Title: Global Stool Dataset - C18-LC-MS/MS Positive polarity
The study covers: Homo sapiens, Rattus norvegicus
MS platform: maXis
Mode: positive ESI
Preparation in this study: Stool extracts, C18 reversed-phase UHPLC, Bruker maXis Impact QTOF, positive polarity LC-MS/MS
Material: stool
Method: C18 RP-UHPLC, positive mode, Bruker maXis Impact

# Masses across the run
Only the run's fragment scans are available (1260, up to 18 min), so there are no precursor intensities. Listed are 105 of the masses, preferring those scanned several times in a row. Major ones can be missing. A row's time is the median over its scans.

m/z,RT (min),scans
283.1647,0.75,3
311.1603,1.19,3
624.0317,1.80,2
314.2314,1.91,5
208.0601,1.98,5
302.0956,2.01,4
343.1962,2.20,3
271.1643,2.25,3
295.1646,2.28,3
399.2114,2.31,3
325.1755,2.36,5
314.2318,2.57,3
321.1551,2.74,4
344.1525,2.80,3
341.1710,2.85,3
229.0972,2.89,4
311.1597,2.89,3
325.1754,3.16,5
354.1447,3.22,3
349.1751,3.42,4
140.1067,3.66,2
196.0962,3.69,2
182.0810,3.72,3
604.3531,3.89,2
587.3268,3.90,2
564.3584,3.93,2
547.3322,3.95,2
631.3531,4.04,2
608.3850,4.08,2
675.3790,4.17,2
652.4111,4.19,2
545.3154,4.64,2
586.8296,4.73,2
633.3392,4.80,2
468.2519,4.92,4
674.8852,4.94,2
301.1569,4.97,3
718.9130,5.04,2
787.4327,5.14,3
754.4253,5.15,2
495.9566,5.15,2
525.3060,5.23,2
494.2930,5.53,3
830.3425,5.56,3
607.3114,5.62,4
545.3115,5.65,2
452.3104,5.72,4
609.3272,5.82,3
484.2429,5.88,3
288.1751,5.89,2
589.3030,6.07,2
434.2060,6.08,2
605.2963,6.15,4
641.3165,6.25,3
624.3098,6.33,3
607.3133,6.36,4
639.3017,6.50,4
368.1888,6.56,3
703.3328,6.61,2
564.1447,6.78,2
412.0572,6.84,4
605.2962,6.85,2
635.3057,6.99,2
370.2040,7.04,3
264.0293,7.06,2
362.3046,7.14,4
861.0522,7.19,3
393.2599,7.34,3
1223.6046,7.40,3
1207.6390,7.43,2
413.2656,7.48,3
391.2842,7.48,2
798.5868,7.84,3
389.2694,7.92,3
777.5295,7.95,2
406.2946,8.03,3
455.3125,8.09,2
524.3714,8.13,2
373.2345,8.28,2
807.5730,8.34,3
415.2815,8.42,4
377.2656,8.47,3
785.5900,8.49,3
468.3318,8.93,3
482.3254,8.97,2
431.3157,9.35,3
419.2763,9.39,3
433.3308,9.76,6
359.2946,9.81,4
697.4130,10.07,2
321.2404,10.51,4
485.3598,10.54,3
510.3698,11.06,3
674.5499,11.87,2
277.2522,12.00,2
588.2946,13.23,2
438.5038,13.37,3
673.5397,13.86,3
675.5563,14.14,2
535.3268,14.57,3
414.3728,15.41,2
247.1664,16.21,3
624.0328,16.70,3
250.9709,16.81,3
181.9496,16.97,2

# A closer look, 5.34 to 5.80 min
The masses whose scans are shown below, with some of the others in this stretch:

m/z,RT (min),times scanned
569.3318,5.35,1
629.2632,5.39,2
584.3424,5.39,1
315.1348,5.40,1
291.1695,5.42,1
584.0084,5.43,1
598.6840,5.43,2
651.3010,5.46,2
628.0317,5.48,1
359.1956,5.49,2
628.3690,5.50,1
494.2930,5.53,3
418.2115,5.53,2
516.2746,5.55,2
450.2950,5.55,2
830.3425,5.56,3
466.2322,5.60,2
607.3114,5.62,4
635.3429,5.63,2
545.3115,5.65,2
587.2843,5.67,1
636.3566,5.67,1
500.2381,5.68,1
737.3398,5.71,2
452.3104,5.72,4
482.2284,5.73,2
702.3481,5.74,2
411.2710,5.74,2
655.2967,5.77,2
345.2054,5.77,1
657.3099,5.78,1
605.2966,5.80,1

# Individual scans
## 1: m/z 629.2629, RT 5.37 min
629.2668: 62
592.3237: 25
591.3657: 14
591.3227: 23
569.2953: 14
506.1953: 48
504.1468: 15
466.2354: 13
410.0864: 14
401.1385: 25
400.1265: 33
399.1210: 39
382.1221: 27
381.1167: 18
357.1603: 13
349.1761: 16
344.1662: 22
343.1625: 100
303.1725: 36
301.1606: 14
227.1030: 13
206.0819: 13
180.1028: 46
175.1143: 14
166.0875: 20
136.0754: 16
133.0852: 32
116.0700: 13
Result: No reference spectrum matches. No formula scored well. Low-mass fragments fit 136.0754 C8H10NO+, 116.0700 C5H10NO2+.

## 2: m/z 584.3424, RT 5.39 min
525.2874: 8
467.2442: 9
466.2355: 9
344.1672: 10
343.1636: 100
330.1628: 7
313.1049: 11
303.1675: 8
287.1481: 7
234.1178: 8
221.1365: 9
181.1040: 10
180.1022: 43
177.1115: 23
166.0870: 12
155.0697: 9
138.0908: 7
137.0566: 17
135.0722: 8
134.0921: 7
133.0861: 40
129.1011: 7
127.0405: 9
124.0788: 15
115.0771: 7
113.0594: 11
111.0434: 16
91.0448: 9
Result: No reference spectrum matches. No formula scored well. Low-mass fragments fit 155.0697 C8H11O3+, 138.0908 C8H12NO+, 133.0861 C6H13O3+, 113.0594 C6H9O2+.

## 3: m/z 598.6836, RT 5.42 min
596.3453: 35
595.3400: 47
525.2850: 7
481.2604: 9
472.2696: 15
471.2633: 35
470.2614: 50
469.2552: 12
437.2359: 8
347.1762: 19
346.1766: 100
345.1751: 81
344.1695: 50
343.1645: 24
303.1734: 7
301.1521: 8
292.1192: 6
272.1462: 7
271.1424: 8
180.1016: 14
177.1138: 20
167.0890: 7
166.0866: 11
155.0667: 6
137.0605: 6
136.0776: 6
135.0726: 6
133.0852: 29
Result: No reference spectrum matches. No formula scored well.

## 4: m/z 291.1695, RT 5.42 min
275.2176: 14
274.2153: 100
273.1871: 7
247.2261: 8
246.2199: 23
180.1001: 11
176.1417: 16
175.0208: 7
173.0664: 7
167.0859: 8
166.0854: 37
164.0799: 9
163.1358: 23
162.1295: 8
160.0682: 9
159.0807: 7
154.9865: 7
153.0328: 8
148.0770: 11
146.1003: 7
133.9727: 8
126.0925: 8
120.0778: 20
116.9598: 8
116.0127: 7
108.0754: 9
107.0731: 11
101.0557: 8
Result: Best ion formula, uncertain: C16H23N2O3+. A better scan would help confirm this. Much of the strong signal is not assigned to this ion.

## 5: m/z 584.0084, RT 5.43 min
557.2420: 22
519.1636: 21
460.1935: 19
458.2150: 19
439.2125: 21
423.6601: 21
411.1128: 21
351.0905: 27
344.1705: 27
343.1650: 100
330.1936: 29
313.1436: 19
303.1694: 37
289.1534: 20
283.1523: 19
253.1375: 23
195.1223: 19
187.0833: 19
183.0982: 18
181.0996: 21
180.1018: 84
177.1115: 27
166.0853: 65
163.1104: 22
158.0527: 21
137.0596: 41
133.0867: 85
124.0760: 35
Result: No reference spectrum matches. No formula scored well. Low-mass fragments fit 137.0596 C8H9O2+, 124.0760 C7H10NO+.

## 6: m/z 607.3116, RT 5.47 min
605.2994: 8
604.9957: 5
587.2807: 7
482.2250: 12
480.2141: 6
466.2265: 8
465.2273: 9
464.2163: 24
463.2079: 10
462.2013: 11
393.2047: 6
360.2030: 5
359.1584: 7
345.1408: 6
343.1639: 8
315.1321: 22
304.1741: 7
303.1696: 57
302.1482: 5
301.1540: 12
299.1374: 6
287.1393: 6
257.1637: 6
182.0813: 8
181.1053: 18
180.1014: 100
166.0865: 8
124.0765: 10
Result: Best ion formula, uncertain: C33H43N4O7+. Confidence 0.86. Likely class: Tetrapyrroles and derivatives.
Assigned peaks:
480.2141 C31H30NO4+
465.2273 C28H33O6+
464.2163 C26H30N3O5+
462.2013 C26H28N3O5+
393.2047 C25H29O4+
359.1584 C19H23N2O5+
345.1408 C13H21N4O7+
343.1639 C19H23N2O4+
315.1321 C17H19N2O4+
303.1696 C17H23N2O3+
302.1482 C16H20N3O3+
301.1540 C17H21N2O3+
299.1374 C17H19N2O3+
287.1393 C16H19N2O3+
257.1637 C16H21N2O+
182.0813 C9H12NO3+
166.0865 C9H12NO2+

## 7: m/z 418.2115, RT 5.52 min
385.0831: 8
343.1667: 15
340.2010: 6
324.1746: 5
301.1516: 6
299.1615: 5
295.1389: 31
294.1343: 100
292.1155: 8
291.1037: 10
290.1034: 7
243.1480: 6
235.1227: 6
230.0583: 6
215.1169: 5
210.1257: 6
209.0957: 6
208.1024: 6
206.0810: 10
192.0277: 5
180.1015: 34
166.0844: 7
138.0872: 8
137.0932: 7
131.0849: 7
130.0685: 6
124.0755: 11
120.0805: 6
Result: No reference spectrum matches. No formula scored well. Low-mass fragments fit 131.0849 C10H11+, 124.0755 C7H10NO+, 120.0805 C8H10N+.

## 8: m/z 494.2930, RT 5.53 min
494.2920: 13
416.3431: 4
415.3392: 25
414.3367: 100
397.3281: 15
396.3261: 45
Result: C27H44NO5S+; most likely C27H43NO5S as [M+H]+. No structure assigned. Confidence 0.81.
Assigned peaks:
494.2920 C27H44NO5S+ (precursor)
414.3367 C27H44NO2+
396.3261 C27H42NO+

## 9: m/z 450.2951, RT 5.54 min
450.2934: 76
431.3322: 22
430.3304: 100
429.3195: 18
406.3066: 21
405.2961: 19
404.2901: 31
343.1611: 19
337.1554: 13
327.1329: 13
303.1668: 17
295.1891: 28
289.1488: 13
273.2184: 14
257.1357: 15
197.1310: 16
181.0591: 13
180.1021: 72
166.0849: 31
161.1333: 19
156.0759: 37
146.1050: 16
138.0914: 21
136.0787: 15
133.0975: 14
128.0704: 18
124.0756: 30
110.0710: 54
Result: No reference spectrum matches. No formula scored well. Precursor loses CH2O2 to 404.2901. Low-mass fragments fit 156.0759 C6H10N3O2+, 138.0914 C8H12NO+, 128.0704 C6H10NO2+, 124.0756 C7H10NO+, 110.0710 C5H8N3+.

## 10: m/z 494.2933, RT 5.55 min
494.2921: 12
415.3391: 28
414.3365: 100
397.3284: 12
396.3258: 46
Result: C27H44NO5S+; most likely C27H43NO5S as [M+H]+. No structure assigned. Confidence 0.81.
Assigned peaks:
494.2921 C27H44NO5S+ (precursor)
414.3365 C27H44NO2+
396.3258 C27H42NO+

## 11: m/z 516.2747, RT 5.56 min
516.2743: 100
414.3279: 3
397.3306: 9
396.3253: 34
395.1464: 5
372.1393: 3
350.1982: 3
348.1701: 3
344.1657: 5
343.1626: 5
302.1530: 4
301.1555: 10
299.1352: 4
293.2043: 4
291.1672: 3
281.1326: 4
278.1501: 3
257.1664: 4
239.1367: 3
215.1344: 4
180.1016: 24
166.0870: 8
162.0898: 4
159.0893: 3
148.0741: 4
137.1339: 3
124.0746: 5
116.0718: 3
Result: Comes out with scan 8, and the two masses fit one molecule, C27H43NO5S, as [M+H]+ there and [M+Na]+ here. So this ion is probably C27H43NNaO5S+.

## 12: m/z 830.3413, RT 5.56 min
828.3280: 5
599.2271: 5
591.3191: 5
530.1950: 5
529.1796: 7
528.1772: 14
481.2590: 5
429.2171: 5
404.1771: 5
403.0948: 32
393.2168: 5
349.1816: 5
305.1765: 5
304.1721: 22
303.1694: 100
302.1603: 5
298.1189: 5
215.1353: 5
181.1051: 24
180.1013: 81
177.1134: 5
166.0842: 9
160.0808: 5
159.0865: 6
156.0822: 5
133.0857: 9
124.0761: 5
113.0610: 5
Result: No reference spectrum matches. No formula scored well. Low-mass fragments fit 133.0857 C6H13O3+, 124.0761 C7H10NO+.

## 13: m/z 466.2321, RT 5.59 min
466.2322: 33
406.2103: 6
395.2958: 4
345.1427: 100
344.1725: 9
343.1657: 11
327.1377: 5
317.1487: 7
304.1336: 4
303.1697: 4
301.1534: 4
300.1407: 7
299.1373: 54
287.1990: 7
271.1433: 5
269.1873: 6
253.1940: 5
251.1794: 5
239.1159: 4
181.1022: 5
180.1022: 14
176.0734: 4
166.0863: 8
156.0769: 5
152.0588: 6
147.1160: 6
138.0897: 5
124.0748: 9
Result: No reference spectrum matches. No formula scored well. Low-mass fragments fit 166.0863 C9H12NO2+, 147.1160 C11H15+.

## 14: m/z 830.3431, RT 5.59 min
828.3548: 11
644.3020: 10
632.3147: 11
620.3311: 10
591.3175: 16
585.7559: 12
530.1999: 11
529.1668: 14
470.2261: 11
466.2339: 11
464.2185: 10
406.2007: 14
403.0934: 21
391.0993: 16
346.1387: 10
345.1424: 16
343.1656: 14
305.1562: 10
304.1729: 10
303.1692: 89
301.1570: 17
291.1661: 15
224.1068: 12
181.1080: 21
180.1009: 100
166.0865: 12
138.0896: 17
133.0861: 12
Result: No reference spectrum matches. No formula scored well. Low-mass fragments fit 166.0865 C9H12NO2+, 133.0861 C6H13O3+.

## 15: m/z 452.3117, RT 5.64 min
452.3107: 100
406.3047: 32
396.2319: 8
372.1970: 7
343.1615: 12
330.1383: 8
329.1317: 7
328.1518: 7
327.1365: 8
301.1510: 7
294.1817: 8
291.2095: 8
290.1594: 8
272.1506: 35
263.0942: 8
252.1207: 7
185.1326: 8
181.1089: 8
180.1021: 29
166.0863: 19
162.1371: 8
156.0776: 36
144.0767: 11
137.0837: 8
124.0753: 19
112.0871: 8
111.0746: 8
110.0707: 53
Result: Best ion formula, uncertain: C24H42N3O5+. Confidence 0.57.
Assigned peaks:
452.3107 C24H42N3O5+ (precursor)
406.3047 C23H40N3O3+
291.2095 C22H27+
185.1326 C14H17+
181.1089 C10H15NO2+•
166.0863 C9H12NO2+
144.0767 C5H10N3O2+
137.0837 C8H11NO+•
124.0753 C7H10NO+
112.0871 C5H10N3+
110.0707 C5H8N3+
Ranked candidates for C24H41N3O5 [M+H]+:
O=C(O)CCCCCCCCCCCCCCCCC(=O)NC(Cc1cnc[nH]1)C(=O)O (in silico), p=0.13
not listed, p=0.87

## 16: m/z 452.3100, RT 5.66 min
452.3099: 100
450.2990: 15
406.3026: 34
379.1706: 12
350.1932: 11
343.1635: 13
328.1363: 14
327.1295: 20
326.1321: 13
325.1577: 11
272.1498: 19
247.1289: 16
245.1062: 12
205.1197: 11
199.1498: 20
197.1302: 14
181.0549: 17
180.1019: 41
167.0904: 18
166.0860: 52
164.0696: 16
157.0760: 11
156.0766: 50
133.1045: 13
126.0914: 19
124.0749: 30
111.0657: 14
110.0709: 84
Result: C24H42N3O5+; most likely C24H41N3O5 as [M+H]+. No structure assigned. A better scan would help confirm this. Confidence 0.73.
Assigned peaks:
452.3099 C24H42N3O5+ (precursor)
247.1289 C10H19N2O5+
245.1062 C17H13N2+
205.1197 C11H15N3O+•
166.0860 C9H12NO2+
164.0696 C9H10NO2+
157.0760 C10H9N2+
156.0766 C6H10N3O2+
126.0914 C7H12NO+
124.0749 C7H10NO+
110.0709 C5H8N3+

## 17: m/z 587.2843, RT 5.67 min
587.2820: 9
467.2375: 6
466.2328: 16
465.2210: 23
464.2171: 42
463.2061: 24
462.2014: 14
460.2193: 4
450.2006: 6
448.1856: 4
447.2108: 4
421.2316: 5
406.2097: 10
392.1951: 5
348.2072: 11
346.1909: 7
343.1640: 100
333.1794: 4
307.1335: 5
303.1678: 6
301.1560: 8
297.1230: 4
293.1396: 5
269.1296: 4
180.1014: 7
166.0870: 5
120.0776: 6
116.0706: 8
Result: C33H39N4O6+; most likely C33H38N4O6 as [M+H]+. No structure assigned. Confidence 0.86. Likely class: Tetrapyrroles and derivatives.
Assigned peaks:
587.2820 C33H39N4O6+ (precursor)
466.2328 C26H32N3O5+
464.2171 C26H30N3O5+
462.2014 C26H28N3O5+
450.2006 C25H28N3O5+
448.1856 C25H26N3O5+
421.2316 C22H33N2O6+
406.2097 C24H28N3O3+
392.1951 C23H26N3O3+
348.2072 C22H26N3O+
346.1909 C22H24N3O+
343.1640 C19H23N2O4+
333.1794 C18H25N2O4+
297.1230 C17H17N2O3+
293.1396 C17H17N4O+
116.0706 C5H10NO2+
Ranked candidates for C33H38N4O6 [M+H]+:
C=CC1=C(C)C(Cc2[nH]c(C=c3[nH]c(=CC4=NC(=O)C(C)C4=CC)c(C)c3CCC(=O)O)c(CCC(=O)O)c2C)NC1=O, p=0.45
not listed, p=0.55

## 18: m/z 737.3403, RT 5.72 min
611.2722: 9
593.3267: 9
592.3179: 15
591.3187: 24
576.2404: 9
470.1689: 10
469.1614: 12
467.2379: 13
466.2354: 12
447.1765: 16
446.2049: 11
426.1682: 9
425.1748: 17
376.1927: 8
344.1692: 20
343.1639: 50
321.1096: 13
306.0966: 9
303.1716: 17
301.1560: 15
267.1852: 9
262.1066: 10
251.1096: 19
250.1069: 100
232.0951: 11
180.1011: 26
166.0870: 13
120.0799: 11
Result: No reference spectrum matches. No formula scored well. Low-mass fragments fit 120.0799 C8H10N+.

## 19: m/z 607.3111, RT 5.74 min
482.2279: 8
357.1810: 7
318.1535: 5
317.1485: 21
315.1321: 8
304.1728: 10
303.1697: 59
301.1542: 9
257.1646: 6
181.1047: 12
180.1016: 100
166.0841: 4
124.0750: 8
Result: C33H43N4O7+; most likely C33H42N4O7 as [M+H]+. No structure assigned. Confidence 0.86. Likely class: Tetrapyrroles and derivatives.
Assigned peaks:
482.2279 C26H32N3O6+
357.1810 C20H25N2O4+
317.1485 C17H21N2O4+
315.1321 C17H19N2O4+
303.1697 C17H23N2O3+
301.1542 C17H21N2O3+
257.1646 C16H21N2O+
124.0750 C7H10NO+

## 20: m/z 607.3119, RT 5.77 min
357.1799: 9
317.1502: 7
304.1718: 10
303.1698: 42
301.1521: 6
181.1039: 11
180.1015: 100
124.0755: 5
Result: C33H43N4O7+; most likely C33H42N4O7 as [M+H]+. No structure assigned. Confidence 0.88. Likely class: Tetrapyrroles and derivatives.
Assigned peaks:
357.1799 C20H25N2O4+
303.1698 C17H23N2O3+
124.0755 C7H10NO+

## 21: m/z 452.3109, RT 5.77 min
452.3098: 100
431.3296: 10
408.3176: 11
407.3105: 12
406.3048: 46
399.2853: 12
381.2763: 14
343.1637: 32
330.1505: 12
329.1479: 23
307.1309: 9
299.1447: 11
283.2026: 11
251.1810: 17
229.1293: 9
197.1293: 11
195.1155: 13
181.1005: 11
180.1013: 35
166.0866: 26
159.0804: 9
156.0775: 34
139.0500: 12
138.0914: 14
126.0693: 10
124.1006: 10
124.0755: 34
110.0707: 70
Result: C24H42N3O5+; most likely C24H41N3O5 as [M+H]+. No structure assigned. Confidence 0.89. Likely class: Carboxylic acids and derivatives. A better scan would help confirm this.
Assigned peaks:
452.3098 C24H42N3O5+ (precursor)
406.3048 C23H40N3O3+
399.2853 C21H39N2O5+
381.2763 C24H35N3O+•
195.1155 C15H15+
181.1005 C14H13+
166.0866 C9H12NO2+
159.0804 C11H11O+
139.0500 C6H7N2O2+
138.0914 C8H12NO+
124.0755 C7H10NO+
110.0707 C5H8N3+
Ranked candidates for C24H41N3O5 [M+H]+:
O=C(O)CCCCCCCCCCCCCCCCC(=O)NC(Cc1cnc[nH]1)C(=O)O (in silico), p=0.11
O=C(CCCCCCCC1OC1CCCCCCCCO)NC(Cc1cnc[nH]1)C(=O)O (in silico), p=0.04
not listed, p=0.85

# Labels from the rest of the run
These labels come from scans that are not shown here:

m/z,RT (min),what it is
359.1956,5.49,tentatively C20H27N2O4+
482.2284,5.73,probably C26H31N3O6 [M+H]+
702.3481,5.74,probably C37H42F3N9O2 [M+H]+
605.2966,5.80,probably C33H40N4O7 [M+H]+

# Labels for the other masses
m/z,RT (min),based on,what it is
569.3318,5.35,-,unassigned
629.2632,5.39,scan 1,unassigned
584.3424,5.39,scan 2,unassigned
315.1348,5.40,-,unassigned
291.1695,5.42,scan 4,tentatively C16H23N2O3+ (the spectrum may be mixed)
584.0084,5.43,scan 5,unassigned
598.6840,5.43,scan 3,unassigned
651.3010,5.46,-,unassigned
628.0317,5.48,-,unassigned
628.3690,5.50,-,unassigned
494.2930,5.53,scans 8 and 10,probably C27H43NO5S [M+H]+
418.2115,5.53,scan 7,unassigned
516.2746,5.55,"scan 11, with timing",probably [M+Na]+ of the molecule that gives 494.2930 (C27H43NO5S)
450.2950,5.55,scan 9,unassigned
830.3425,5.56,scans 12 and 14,unassigned
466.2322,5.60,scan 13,unassigned
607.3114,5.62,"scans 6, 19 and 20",probably C33H42N4O7 [M+H]+
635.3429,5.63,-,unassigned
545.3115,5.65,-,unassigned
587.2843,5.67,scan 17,probably C33H38N4O6 [M+H]+
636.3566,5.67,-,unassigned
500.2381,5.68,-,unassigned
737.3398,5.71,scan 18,unassigned
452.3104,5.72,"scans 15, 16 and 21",probably C24H41N3O5 [M+H]+
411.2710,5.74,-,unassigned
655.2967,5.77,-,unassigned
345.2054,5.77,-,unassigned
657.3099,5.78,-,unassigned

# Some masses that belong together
- At 5.53 min, 2 masses probably come from one molecule, C27H43NO5S: 494.2930 [M+H]+ and 516.2746 [M+Na]+.